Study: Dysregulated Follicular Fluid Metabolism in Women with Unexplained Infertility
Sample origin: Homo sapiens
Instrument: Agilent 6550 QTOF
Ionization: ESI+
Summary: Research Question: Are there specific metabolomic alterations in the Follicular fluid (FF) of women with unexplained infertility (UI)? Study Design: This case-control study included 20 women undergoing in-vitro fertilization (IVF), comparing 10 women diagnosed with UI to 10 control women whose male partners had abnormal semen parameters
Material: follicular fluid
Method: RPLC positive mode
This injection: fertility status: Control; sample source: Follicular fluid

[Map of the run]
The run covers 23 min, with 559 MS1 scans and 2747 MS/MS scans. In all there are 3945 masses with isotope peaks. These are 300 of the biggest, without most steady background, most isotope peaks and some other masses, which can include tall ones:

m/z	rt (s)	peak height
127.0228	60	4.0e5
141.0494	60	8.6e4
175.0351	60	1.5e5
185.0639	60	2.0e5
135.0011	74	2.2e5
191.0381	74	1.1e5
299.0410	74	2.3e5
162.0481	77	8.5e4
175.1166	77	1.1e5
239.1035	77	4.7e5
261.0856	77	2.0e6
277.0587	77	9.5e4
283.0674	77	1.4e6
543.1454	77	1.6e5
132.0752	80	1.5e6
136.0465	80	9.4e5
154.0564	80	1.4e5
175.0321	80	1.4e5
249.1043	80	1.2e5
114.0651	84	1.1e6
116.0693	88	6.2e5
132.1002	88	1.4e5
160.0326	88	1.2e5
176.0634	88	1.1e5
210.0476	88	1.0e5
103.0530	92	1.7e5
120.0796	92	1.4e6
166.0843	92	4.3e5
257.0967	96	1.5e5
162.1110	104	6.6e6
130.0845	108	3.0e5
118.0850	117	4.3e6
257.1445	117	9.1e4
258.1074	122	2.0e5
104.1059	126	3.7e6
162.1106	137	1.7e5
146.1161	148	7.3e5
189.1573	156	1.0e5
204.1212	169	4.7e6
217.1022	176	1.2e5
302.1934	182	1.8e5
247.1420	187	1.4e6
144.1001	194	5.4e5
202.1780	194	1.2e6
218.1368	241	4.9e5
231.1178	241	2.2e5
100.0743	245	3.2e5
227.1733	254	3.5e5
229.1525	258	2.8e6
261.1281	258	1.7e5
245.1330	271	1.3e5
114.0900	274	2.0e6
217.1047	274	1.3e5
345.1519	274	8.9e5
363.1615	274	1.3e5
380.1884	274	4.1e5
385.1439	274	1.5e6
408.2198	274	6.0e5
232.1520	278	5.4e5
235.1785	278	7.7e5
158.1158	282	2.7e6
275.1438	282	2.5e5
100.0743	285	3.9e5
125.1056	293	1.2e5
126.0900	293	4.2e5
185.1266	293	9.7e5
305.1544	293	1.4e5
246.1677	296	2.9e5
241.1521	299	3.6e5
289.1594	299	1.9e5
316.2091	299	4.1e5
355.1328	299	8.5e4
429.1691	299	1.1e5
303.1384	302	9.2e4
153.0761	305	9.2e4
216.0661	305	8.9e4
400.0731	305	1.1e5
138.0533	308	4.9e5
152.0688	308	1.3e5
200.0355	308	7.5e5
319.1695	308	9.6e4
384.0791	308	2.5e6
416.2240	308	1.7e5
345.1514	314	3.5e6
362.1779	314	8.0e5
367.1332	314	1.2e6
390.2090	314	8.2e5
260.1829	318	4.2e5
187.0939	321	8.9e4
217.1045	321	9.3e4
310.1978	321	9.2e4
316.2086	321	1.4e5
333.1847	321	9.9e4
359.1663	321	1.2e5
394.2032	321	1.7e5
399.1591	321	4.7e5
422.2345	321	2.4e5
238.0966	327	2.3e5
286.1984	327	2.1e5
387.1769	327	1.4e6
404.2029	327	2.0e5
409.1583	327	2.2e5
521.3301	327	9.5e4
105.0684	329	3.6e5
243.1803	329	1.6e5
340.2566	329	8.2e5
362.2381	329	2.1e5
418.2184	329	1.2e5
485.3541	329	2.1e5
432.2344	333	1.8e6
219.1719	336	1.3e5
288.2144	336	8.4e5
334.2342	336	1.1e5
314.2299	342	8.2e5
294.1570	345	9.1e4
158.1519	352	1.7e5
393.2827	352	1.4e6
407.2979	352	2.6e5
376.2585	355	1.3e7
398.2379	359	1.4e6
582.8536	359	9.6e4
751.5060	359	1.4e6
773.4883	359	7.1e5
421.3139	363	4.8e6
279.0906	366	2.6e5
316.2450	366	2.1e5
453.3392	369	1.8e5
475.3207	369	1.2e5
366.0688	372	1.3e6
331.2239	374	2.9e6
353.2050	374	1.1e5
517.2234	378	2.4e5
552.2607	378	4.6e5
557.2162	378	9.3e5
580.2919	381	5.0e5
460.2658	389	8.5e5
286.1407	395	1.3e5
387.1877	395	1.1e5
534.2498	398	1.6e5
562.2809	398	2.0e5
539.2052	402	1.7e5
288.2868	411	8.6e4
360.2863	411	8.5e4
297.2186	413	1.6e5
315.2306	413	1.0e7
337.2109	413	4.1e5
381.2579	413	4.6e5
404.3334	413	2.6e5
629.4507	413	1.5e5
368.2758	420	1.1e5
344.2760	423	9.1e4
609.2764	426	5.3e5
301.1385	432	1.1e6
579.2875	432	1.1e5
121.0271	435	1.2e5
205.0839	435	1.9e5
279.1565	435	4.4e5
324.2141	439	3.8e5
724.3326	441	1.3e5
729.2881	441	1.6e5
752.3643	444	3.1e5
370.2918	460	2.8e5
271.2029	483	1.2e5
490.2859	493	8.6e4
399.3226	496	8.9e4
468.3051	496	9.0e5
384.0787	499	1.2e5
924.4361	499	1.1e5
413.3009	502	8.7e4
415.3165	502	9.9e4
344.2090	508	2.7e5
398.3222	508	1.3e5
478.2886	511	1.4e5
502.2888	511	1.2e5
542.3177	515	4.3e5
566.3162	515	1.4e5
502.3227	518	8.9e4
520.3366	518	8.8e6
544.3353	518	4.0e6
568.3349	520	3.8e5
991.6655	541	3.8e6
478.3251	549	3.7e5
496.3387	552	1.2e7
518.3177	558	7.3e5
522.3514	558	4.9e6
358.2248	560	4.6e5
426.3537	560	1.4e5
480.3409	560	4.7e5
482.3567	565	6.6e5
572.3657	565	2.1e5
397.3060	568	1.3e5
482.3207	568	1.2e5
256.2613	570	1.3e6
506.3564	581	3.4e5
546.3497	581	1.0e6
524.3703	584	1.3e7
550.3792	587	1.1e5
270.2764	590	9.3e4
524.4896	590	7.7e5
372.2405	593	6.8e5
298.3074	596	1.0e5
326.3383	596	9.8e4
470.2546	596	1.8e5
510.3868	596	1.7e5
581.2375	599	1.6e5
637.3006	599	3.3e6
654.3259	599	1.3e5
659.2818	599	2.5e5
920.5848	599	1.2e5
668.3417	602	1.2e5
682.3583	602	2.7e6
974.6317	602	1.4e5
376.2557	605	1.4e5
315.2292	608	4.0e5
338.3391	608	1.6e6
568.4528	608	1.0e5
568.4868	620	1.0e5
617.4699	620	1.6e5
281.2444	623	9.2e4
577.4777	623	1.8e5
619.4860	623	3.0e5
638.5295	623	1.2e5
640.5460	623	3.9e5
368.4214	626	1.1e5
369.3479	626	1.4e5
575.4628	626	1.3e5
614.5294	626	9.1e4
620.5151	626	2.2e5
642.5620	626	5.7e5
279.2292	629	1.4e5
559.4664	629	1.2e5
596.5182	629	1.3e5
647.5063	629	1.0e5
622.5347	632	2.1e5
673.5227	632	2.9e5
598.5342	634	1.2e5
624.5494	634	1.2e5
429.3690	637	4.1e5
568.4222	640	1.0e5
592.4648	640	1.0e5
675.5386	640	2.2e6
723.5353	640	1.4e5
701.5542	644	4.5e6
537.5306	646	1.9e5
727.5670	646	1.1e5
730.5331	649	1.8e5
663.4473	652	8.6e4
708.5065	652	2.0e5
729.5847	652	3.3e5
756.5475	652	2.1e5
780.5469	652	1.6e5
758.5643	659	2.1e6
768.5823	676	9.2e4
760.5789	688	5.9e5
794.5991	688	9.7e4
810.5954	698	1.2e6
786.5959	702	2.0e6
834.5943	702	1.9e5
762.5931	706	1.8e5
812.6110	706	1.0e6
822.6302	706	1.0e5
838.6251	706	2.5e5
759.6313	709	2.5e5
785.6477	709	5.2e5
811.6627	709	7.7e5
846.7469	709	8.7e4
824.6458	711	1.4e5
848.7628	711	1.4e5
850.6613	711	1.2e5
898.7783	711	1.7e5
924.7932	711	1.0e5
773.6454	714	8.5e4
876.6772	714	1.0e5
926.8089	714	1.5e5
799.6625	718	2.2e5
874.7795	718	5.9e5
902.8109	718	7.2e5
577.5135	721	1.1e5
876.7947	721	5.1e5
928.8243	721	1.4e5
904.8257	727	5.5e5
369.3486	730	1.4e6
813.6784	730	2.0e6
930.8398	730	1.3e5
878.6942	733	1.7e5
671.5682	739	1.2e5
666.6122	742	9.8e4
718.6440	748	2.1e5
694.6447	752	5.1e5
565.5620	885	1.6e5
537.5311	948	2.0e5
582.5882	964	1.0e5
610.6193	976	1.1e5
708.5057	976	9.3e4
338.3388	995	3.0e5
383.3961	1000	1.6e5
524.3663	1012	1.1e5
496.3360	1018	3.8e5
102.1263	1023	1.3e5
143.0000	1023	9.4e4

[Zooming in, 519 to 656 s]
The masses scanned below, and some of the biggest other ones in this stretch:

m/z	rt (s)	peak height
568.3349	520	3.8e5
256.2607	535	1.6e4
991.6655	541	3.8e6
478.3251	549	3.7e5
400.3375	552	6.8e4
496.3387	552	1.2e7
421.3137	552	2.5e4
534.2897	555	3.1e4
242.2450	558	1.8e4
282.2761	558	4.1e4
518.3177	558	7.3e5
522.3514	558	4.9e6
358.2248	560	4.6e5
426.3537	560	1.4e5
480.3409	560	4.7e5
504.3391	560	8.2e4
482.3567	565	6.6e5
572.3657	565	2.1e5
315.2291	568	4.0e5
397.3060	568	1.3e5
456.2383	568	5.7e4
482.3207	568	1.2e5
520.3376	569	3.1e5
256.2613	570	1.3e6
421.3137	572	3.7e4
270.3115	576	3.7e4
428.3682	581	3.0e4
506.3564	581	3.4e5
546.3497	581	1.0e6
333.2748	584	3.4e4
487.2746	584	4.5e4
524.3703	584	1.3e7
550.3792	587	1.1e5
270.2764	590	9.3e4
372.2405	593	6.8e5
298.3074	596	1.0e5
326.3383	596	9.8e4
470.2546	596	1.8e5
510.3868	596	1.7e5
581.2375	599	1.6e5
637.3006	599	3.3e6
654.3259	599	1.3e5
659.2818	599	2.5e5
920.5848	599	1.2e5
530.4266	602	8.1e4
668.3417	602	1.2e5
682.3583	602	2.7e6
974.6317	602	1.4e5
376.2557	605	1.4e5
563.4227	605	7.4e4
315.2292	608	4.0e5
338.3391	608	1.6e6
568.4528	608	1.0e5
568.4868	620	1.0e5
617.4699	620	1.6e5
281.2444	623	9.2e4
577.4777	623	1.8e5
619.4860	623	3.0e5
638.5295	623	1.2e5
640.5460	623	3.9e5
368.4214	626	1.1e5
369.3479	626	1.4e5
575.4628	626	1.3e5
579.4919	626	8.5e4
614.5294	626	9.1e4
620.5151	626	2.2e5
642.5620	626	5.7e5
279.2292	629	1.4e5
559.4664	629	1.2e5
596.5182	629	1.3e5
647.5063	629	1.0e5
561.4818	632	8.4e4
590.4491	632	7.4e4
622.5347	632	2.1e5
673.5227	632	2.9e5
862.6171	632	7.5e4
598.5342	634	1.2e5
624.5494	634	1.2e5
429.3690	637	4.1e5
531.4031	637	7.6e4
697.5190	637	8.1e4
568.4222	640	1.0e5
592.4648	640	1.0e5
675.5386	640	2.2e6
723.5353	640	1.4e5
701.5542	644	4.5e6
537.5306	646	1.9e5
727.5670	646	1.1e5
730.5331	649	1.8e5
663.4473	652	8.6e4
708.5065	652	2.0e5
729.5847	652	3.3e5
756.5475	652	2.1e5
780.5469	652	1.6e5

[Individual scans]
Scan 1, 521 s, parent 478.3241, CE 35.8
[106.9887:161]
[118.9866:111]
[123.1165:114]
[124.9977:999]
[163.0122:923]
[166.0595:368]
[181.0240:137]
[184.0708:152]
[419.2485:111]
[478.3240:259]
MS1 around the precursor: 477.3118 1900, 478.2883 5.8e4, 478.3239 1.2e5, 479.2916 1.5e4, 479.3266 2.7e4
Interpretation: The ion is C24H49NO6P+. Class: Glycerophospholipids.
Peak assignments: 478.3240 = C24H49NO6P+ (precursor); 419.2485 = C21H40O6P+ (C3H9N lost); 184.0708 = C5H15NO4P+; 181.0240 = C5H10O5P+; 166.0595 = C9H10O3+•; 124.9977 = C2H6O4P+; 106.9887 = C2H4O3P+

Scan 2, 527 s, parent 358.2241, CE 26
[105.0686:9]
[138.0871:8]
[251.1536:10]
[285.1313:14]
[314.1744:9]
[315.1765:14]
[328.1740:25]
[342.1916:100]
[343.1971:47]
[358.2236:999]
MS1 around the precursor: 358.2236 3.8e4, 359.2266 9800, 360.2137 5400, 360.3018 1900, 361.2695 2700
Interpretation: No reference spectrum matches. Formula: undetermined. By mass alone: 105.0686 C8H9+.

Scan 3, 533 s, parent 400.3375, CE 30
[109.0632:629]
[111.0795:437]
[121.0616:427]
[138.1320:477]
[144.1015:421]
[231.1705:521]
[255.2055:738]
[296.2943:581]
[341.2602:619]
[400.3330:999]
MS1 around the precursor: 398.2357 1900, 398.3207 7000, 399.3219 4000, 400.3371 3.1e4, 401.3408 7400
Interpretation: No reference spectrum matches. Formula: undetermined. By mass alone: 111.0795 C7H11O+.

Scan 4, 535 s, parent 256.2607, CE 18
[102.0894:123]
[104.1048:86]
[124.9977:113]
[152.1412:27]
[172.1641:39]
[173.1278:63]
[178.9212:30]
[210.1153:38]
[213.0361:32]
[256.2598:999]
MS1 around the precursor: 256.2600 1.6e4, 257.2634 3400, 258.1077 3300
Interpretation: Ion formula probably C16H34NO+. A better scan would help confirm this.

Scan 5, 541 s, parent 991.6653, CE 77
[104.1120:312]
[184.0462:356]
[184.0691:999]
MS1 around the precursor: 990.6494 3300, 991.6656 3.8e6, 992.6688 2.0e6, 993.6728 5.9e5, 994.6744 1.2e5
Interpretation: The ion is C48H101N2O14P2+. This ion alone may not settle the call.

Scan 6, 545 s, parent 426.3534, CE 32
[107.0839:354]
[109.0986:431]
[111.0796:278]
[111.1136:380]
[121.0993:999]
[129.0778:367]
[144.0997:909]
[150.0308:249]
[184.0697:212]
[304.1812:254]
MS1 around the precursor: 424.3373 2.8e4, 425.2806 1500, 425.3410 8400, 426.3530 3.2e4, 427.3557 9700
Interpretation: Ion formula probably C25H48NO4+.
Peak assignments: 144.0997 = C7H14NO2+; 121.0993 = C9H13+; 111.0796 = C7H11O+; 107.0839 = C8H11+

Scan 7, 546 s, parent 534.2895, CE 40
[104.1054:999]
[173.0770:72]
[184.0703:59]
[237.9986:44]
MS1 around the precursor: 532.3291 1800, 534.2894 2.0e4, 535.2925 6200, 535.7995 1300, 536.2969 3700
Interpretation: Likely the lipid LPC 16:0 (C24H50NO7P, [M+K]+). This ion alone may not settle the call.
Peak assignments: 104.1054 = C5H14NO+

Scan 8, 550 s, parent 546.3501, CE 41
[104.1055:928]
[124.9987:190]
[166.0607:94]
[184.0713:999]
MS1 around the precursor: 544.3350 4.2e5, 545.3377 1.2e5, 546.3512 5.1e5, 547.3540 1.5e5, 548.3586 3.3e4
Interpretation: Likely formula C28H52NO7P ([M+H]+, ion C28H53NO7P+). Class: Glycerophospholipids.
Peak assignments: 184.0713 = C5H15NO4P+; 166.0607 = C5H13NO3P+; 124.9987 = C2H6O4P+; 104.1055 = C5H14NO+

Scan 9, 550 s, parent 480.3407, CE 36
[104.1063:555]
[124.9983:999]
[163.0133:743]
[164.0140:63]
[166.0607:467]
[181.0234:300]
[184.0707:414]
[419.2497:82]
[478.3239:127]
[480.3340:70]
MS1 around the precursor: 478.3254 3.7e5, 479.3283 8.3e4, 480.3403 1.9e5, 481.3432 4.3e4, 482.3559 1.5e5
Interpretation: C24H50NO6P, [M+H]+: LPC O-16:1 or an isomer (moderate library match). Double-bond position and branching are not determined.
Peak assignments: 480.3340 = C24H51NO6P+ (precursor); 184.0707 = C5H15NO4P+; 181.0234 = C5H10O5P+; 166.0607 = C5H13NO3P+; 124.9983 = C2H6O4P+; 104.1063 = C5H14NO+

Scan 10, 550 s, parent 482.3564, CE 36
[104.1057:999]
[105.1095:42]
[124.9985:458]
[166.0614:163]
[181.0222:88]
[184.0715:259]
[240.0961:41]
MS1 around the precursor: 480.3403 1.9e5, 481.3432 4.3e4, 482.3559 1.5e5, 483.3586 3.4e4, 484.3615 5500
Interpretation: LPC O-16:0, C24H52NO6P, [M+H]+ (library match). The isomer PC O-16:0 fits about as well.
Peak assignments: 240.0961 = C8H19NO5P+; 184.0715 = C5H15NO4P+; 124.9985 = C2H6O4P+; 104.1057 = C5H14NO+

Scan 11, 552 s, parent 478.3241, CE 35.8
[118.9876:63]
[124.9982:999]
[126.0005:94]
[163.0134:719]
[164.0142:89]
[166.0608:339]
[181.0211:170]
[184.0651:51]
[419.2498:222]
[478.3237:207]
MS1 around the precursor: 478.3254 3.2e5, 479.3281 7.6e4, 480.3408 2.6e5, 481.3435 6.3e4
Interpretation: The ion is C24H49NO6P+. Class: Glycerophospholipids.
Peak assignments: 478.3237 = C24H49NO6P+ (precursor); 419.2498 = C21H40O6P+ (C3H9N lost); 166.0608 = C5H13NO3P+; 163.0134 = C5H8O4P+; 124.9982 = C2H6O4P+; 118.9876 = C3H4O3P+

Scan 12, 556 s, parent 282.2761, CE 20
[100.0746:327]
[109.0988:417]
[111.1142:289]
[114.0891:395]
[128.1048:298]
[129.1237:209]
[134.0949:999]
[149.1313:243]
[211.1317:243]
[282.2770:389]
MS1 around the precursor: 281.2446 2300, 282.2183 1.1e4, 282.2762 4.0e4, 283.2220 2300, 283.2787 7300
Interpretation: The ion is C18H36NO+. May be an in-source fragment.

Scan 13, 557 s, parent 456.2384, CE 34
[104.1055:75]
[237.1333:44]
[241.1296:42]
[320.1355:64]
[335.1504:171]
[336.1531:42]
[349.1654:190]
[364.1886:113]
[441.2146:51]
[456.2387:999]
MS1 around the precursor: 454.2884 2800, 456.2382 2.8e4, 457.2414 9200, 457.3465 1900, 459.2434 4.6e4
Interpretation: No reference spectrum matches. Formula: undetermined. By mass alone: 104.1055 C5H14NO+. Often a marker: 104.1055 (choline); isomers are possible.

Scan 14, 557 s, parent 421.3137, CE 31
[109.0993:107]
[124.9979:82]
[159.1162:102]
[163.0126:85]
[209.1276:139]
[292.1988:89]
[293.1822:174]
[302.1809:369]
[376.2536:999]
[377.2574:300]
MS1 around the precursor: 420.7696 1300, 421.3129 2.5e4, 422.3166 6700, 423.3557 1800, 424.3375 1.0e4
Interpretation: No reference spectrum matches. Formula: undetermined. Precursor loses C2H7N to 376.2536. By mass alone: 109.0993 C8H13+.

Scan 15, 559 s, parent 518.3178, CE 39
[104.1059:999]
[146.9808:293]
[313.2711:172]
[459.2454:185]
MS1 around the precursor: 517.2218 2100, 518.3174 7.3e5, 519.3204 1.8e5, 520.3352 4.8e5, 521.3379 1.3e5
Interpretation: This mass peaks at the same time as that of scan 7, and the two masses fit one molecule, C24H50NO7P, as [M+K]+ there and [M+Na]+ here. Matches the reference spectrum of LPC 16:0: C24H50NO7P, ion [M+Na]+. The spectrum gives chain length, not branching or attachment site. (lysophosphatidylcholine).
Peak assignments: 459.2454 = C21H41NaO7P+ (C3H9N lost); 313.2711 = C19H37O3+; 146.9808 = C2H5NaO4P+; 104.1059 = C5H14NO+

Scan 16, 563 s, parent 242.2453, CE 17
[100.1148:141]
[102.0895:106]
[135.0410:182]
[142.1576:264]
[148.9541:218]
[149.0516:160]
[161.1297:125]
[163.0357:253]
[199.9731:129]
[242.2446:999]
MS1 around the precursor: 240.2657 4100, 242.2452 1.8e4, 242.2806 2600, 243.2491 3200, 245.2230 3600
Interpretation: Ion formula probably C15H32NO+.

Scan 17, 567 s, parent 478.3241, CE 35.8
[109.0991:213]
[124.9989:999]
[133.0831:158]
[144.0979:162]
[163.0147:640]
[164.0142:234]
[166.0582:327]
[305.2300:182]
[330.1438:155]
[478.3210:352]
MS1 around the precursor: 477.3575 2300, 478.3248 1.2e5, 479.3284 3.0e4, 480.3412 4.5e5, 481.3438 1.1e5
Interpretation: Ion formula probably C24H49NO6P+.

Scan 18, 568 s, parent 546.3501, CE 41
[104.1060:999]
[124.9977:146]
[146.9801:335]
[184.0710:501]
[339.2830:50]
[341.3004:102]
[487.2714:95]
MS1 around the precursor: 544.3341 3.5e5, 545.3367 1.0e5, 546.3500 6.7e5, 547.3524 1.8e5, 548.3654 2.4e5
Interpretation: Ion formula probably C26H54NNaO7P+. Class: Glycerophospholipids.
Peak assignments: 487.2714 = C23H45NaO7P+ (C3H9N lost); 341.3004 = C21H41O3+; 339.2830 = C19H40NaO3+; 146.9801 = C2H5NaO4P+; 104.1060 = C5H14NO+

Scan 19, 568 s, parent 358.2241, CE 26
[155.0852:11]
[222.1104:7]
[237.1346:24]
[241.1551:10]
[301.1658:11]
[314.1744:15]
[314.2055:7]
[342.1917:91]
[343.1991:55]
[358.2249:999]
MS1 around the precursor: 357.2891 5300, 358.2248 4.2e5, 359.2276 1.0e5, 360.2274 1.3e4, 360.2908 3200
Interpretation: Tentatively CNc1ccc(C(=C2C=CC(=[N+](C)C)C=C2)c2ccc(N(C)C)cc2)cc1 or a related isomer (C24H28N3, [M]+).
Possible structures for C24H28N3 [M]+ (probability): CNc1ccc(C(=C2C=CC(=[N+](C)C)C=C2)c2ccc(N(C)C)cc2)cc1 (0.35); not listed (0.65)
Peak assignments: 358.2249 = C24H28N3+ (precursor); 343.1991 = C23H25N3+•; 342.1917 = C23H24N3+ (CH4 lost); 314.1744 = C22H22N2+•; 301.1658 = C21H21N2+ (C3H7N lost); 241.1551 = C15H19N3+•; 237.1346 = C16H17N2+

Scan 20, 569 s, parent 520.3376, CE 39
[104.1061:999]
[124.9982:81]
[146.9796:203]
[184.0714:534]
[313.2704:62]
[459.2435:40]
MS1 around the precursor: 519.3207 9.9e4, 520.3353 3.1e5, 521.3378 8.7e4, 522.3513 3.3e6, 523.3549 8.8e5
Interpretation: Likely formula C26H50NO7P ([M+H]+, ion C26H51NO7P+). Class: Glycerophospholipids.
Peak assignments: 313.2704 = C19H37O3+; 184.0714 = C5H15NO4P+; 124.9982 = C2H6O4P+; 104.1061 = C5H14NO+

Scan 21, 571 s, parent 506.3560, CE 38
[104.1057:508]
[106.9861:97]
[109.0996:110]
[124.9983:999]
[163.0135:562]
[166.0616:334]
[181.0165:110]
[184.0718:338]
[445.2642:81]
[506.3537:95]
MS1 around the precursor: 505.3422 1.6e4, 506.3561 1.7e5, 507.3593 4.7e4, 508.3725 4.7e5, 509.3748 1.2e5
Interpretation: Tentatively the lipid LPC O-18:2 (C26H52NO6P, [M+H]+).
Peak assignments: 506.3537 = C26H53NO6P+ (precursor); 184.0718 = C5H15NO4P+; 166.0616 = C5H13NO3P+; 163.0135 = C5H8O4P+; 124.9983 = C2H6O4P+; 109.0996 = C8H13+; 104.1057 = C5H14NO+

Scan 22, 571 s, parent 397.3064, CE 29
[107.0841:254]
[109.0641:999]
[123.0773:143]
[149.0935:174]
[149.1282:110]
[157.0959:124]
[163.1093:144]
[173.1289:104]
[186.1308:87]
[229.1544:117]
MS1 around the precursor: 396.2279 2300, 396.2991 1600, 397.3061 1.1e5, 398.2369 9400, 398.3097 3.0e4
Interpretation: Ion formula probably C27H41O2+.
Peak assignments: 163.1093 = C11H15O+; 149.0935 = C10H13O+; 109.0641 = C7H9O+; 107.0841 = C8H11+

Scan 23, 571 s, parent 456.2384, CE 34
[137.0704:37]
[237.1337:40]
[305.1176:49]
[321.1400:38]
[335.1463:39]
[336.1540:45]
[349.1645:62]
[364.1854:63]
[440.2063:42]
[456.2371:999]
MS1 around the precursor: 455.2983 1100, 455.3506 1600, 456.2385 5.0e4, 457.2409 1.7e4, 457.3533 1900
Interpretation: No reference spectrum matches. Formula: undetermined.

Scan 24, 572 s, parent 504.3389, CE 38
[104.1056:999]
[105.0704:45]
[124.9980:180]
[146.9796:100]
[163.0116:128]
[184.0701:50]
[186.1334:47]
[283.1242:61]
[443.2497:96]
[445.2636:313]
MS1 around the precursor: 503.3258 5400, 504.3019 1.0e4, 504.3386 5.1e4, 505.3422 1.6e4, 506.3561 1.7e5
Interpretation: This mass peaks at the same time as that of scan 10, and the two masses fit one molecule, C24H52NO6P, as [M+H]+ there and [M+Na]+ here. Likely the lipid LPC O-16:0 (C24H52NO6P, [M+Na]+). This ion alone may not settle the call.
Peak assignments: 445.2636 = C21H43NaO6P+ (C3H9N lost); 163.0116 = C3H9NaO4P+; 146.9796 = C2H5NaO4P+; 104.1056 = C5H14NO+

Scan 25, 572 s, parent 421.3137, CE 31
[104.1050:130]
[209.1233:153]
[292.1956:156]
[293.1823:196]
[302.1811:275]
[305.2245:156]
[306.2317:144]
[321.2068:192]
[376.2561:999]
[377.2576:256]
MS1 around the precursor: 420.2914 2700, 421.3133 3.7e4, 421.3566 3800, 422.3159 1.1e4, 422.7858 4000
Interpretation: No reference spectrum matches. Formula: undetermined. Precursor loses C2H7N to 376.2561. By mass alone: 104.1050 C5H14NO+.

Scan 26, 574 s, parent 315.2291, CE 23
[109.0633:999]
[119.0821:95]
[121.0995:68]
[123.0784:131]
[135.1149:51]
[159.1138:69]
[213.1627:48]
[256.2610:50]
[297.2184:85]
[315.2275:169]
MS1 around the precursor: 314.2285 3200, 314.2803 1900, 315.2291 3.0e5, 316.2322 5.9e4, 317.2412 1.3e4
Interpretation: Tentatively progesterone, CC(=O)C1CCC2C3CCC4=CC(=O)CCC4(C)C3CCC12C or a related isomer (C21H30O2, [M+H]+). Class: Steroids and steroid derivatives. A better scan would help confirm this.
Possible structures for C21H30O2 [M+H]+ (probability): progesterone, CC(=O)C1CCC2C3CCC4=CC(=O)CCC4(C)C3CCC12C (0.47); CC(=O)C1CCC2C1CCC1(C)C2CCC2=CC(=O)CCC21C (0.14); C=C1CCC(O)CC1=CC=C1CCCC2(C)C(C(C)=O)CCC12 (0.09); CC(C)C12CCC3C(CCC4=CC(=O)CCC43C)C1CCC2=O (0.05); CC(=O)C1CCC2C3CCC4=CCC(=O)CC4(C)C3CCC12C (0.03); not listed (0.22)
Peak assignments: 315.2275 = C21H31O2+ (precursor); 297.2184 = C21H29O+ (H2O lost); 135.1149 = C10H15+; 123.0784 = C8H11O+; 121.0995 = C9H13+; 109.0633 = C7H9O+

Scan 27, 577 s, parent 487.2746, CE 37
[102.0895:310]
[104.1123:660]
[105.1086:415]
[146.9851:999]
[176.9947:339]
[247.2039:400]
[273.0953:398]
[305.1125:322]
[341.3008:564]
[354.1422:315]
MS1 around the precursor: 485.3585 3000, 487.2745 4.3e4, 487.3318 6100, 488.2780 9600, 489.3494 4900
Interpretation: The ion is C25H44O7P+. May be an in-source fragment.

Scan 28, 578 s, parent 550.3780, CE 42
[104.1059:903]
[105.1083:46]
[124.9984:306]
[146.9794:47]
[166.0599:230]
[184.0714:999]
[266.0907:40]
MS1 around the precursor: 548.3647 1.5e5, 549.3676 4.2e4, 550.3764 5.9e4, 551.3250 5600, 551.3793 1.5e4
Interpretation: Lipid LPC 20:1 (C28H56NO7P, [M+H]+); chains and positions are not fixed.
Peak assignments: 266.0907 = C13H17NO3P+; 184.0714 = C5H15NO4P+; 166.0599 = C5H13NO3P+; 124.9984 = C2H6O4P+; 104.1059 = C5H14NO+

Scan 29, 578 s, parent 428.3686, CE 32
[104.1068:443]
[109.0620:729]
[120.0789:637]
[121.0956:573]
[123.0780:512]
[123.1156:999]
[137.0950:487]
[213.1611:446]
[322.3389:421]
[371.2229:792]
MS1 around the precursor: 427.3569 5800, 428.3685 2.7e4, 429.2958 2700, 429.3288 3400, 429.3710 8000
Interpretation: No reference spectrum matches. Formula: undetermined. By mass alone: 137.0950 C9H13O+, 123.1156 C9H15+, 121.0956 C4H13N2O2+, 120.0789 C8H10N+, 104.1068 C5H14NO+. Often a marker: 120.0789 (phenylalanine immonium), 104.1068 (choline); isomers are possible.

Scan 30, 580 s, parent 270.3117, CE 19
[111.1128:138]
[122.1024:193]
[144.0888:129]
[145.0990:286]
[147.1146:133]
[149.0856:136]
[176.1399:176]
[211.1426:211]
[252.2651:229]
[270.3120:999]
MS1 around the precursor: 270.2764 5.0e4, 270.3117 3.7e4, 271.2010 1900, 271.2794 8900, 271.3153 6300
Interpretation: Ion formula probably C18H40N+. May be an in-source fragment. The spectrum may be mixed.

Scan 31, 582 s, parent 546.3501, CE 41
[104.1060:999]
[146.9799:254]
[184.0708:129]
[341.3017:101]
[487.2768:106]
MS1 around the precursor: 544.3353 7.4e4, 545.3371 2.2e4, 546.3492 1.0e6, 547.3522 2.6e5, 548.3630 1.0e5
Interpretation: Ion formula probably C26H54NNaO7P+. Class: Glycerophospholipids.
Peak assignments: 487.2768 = C23H45NaO7P+ (C3H9N lost); 341.3017 = C21H41O3+; 146.9799 = C2H5NaO4P+; 104.1060 = C5H14NO+

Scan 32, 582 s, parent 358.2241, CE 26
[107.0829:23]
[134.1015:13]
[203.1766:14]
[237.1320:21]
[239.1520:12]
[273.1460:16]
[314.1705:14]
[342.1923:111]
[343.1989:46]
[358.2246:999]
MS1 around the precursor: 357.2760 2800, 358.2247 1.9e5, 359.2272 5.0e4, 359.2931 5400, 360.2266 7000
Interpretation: Ion formula probably C24H28N3+.
Peak assignments: 358.2246 = C24H28N3+ (precursor); 343.1989 = C23H25N3+•; 342.1923 = C23H24N3+ (CH4 lost); 239.1520 = C16H19N2+; 203.1766 = C15H23+

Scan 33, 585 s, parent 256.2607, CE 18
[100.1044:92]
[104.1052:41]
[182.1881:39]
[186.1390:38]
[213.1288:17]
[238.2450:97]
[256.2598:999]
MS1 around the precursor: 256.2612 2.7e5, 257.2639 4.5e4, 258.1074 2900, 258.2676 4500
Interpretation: Ion formula probably C16H34NO+.

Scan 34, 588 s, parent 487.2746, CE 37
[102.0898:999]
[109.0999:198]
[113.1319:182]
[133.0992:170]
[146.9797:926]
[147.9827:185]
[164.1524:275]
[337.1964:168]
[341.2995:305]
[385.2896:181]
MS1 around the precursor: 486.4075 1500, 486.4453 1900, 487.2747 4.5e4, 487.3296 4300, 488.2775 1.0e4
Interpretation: Elutes with scan 31, which has this ion among its fragments, so it may be a piece formed before the scan. Going by this scan only: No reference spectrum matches. Formula: undetermined. By mass alone: 133.0992 C10H13+, 113.1319 C8H17+, 109.0999 C8H13+.

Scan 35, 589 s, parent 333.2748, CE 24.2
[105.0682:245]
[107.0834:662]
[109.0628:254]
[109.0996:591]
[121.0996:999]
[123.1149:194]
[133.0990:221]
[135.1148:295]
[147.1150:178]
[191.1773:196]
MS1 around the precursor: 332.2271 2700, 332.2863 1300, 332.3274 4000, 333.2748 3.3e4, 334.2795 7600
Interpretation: Tentatively the lipid FA 22:4 (C22H36O2, [M+H]+).
Peak assignments: 191.1773 = C14H23+; 147.1150 = C11H15+; 135.1148 = C10H15+; 133.0990 = C10H13+; 123.1149 = C9H15+; 121.0996 = C9H13+; 109.0996 = C8H13+; 109.0628 = C7H9O+; 107.0834 = C8H11+; 105.0682 = C8H9+

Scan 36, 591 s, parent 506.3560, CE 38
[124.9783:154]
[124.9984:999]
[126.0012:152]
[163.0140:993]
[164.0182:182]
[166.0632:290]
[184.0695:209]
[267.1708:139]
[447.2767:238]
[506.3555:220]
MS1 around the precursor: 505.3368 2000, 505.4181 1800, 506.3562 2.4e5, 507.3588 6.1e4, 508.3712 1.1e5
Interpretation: Likely formula C26H52NO6P ([M+H]+, ion C26H53NO6P+).
Peak assignments: 506.3555 = C26H53NO6P+ (precursor); 267.1708 = C19H23O+; 166.0632 = C12H8N+; 163.0140 = C5H8O4P+; 124.9984 = C2H6O4P+

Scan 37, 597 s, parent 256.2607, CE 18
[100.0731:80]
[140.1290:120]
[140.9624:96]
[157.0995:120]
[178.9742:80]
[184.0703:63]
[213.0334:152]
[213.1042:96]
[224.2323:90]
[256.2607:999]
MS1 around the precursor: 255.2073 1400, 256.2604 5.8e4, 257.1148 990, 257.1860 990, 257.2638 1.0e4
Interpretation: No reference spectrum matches. Formula: undetermined.

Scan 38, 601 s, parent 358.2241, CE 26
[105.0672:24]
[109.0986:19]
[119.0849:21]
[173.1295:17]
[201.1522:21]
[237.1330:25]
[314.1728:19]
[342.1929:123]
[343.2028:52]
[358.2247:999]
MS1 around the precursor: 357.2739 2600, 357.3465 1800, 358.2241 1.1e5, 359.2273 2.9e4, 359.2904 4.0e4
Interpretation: Ion formula probably C24H28N3+.
Possible structures for C24H28N3 [M]+ (probability): CNc1ccc(C(=C2C=CC(=[N+](C)C)C=C2)c2ccc(N(C)C)cc2)cc1 (0.44); not listed (0.56)
Peak assignments: 358.2247 = C24H28N3+ (precursor); 342.1929 = C23H24N3+ (CH4 lost); 314.1728 = C22H22N2+•; 173.1295 = C13H17+; 119.0849 = C9H11+

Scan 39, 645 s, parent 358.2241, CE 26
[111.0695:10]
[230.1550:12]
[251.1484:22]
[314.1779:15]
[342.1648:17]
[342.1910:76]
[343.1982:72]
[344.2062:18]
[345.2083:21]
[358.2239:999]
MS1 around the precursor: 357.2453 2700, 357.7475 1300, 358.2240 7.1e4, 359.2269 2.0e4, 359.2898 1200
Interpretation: Likely CNc1ccc(C(=C2C=CC(=[N+](C)C)C=C2)c2ccc(N(C)C)cc2)cc1 (C24H28N3, [M]+).
Possible structures for C24H28N3 [M]+ (probability): CNc1ccc(C(=C2C=CC(=[N+](C)C)C=C2)c2ccc(N(C)C)cc2)cc1 (0.70); not listed (0.30)
Peak assignments: 358.2239 = C24H28N3+ (precursor); 344.2062 = C23H26N3+ (CH2 lost); 343.1982 = C23H25N3+•; 342.1910 = C23H24N3+ (CH4 lost)

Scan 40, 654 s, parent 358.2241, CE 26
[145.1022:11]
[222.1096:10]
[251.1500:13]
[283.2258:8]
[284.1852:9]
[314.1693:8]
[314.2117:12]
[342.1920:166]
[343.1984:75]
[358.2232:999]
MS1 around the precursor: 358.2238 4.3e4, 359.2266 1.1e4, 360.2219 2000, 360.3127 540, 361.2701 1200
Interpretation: Tentatively CNc1ccc(C(=C2C=CC(=[N+](C)C)C=C2)c2ccc(N(C)C)cc2)cc1 or a related isomer (C24H28N3, [M]+). Class: Benzene and substituted derivatives.
Possible structures for C24H28N3 [M]+ (probability): CNc1ccc(C(=C2C=CC(=[N+](C)C)C=C2)c2ccc(N(C)C)cc2)cc1 (0.37); not listed (0.63)
Peak assignments: 358.2232 = C24H28N3+ (precursor); 343.1984 = C23H25N3+•; 342.1920 = C23H24N3+ (CH4 lost); 251.1500 = C17H19N2+

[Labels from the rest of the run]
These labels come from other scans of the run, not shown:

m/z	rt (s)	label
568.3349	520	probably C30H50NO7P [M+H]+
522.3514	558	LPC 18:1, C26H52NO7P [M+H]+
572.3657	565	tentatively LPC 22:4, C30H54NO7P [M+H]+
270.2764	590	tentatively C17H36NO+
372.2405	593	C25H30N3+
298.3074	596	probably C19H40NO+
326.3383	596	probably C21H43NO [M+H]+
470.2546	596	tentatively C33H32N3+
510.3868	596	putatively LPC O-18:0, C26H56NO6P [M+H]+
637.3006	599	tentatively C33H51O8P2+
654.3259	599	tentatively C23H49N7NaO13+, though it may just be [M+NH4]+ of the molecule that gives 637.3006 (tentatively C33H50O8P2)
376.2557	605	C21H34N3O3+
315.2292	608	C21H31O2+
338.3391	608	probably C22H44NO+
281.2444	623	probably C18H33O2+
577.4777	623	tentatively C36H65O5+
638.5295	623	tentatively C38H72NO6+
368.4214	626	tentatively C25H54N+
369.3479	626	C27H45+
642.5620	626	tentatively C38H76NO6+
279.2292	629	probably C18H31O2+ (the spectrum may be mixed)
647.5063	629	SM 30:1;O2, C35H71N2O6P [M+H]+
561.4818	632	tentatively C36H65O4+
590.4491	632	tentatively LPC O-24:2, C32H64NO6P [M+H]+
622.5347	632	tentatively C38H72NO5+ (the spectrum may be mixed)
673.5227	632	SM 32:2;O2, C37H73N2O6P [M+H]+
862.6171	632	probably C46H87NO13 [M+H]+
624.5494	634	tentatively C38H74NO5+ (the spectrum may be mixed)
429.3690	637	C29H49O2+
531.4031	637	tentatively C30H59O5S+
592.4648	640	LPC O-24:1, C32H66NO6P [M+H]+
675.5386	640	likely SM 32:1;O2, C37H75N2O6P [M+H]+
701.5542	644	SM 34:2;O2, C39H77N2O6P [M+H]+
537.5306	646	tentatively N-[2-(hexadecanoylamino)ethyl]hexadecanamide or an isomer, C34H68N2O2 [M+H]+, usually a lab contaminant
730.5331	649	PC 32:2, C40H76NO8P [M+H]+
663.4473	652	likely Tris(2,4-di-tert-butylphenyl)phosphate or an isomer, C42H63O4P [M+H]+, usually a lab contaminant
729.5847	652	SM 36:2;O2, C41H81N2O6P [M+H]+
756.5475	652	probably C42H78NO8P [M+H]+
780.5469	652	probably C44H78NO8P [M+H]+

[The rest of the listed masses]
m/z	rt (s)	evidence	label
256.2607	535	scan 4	tentatively C16H34NO+
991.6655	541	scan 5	probably C48H101N2O14P2+
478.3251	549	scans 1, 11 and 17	C24H49NO6P+
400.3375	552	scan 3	unlabelled
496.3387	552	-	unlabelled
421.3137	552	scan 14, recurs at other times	unlabelled (perhaps background, or a peak's tail)
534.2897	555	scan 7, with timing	probably [M+K]+ of the molecule that gives 518.3177 (putatively LPC 16:0)
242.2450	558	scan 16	tentatively C15H32NO+
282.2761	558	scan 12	probably C18H36NO+
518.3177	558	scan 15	putatively LPC 16:0, C24H50NO7P [M+Na]+
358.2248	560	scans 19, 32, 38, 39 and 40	likely CNc1ccc(C(=C2C=CC(=[N+](C)C)C=C2)c2ccc(N(C)C)cc2)cc1, C24H28N3 [M]+, usually a lab contaminant
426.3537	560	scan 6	tentatively C25H48NO4+
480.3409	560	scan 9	tentatively LPC O-16:1 or an isomer, C24H50NO6P [M+H]+
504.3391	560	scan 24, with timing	probably [M+Na]+ of the molecule that gives 482.3567 (putatively LPC O-16:0 or an isomer)
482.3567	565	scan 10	putatively LPC O-16:0 or an isomer, C24H52NO6P [M+H]+
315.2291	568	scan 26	tentatively progesterone or an isomer, C21H30O2 [M+H]+
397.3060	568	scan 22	tentatively C27H41O2+
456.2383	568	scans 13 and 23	unlabelled
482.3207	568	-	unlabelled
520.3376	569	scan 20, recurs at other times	probably C26H50NO7P [M+H]+ (perhaps background, or a peak's tail)
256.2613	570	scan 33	tentatively C16H34NO+
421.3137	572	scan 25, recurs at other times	unlabelled (perhaps background, or a peak's tail)
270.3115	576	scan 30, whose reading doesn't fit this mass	unlabelled
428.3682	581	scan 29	unlabelled
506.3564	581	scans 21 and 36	tentatively LPC O-18:2, C26H52NO6P [M+H]+
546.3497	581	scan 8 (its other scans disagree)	probably C28H52NO7P [M+H]+
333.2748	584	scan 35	tentatively FA 22:4, C22H36O2 [M+H]+
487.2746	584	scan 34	unlabelled
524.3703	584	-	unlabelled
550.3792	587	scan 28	LPC 20:1, C28H56NO7P [M+H]+
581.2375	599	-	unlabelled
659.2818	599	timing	probably [M+Na]+ of the molecule that gives 637.3006 (tentatively C33H50O8P2)
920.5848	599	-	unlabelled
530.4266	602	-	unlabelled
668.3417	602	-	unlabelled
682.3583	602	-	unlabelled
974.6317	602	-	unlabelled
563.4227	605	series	probably an ethoxylated polymer, in a series with steps of C2H4O
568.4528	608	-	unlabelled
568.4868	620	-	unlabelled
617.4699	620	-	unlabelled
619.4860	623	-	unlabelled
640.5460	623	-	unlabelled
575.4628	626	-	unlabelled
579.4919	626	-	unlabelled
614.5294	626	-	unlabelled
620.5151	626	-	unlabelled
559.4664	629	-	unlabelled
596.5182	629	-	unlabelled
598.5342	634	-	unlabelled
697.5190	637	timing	probably [M+Na]+ of the molecule that gives 675.5386 (likely SM 32:1;O2)
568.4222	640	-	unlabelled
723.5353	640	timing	probably [M+Na]+ of the molecule that gives 701.5542 (SM 34:2;O2)
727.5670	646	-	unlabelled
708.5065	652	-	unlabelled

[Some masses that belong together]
- At 558 s, 2 masses probably come from one molecule, putatively LPC 16:0 (C24H50NO7P): 518.3177 [M+Na]+ and 534.2897 [M+K]+.
- At 565 s, 2 masses probably come from one molecule, putatively LPC O-16:0 or an isomer (C24H52NO6P): 482.3567 [M+H]+ and 504.3391 [M+Na]+.
- At 599 s, 2 masses probably come from one molecule, C33H50O8P2: 637.3006 [M+H]+ and 659.2818 [M+Na]+.
- At 640 s, 2 masses probably come from one molecule, likely SM 32:1;O2 (C37H75N2O6P): 675.5386 [M+H]+ and 697.5190 [M+Na]+.
- At 644 s, 2 masses probably come from one molecule, SM 34:2;O2 (C39H77N2O6P): 701.5542 [M+H]+ and 723.5353 [M+Na]+.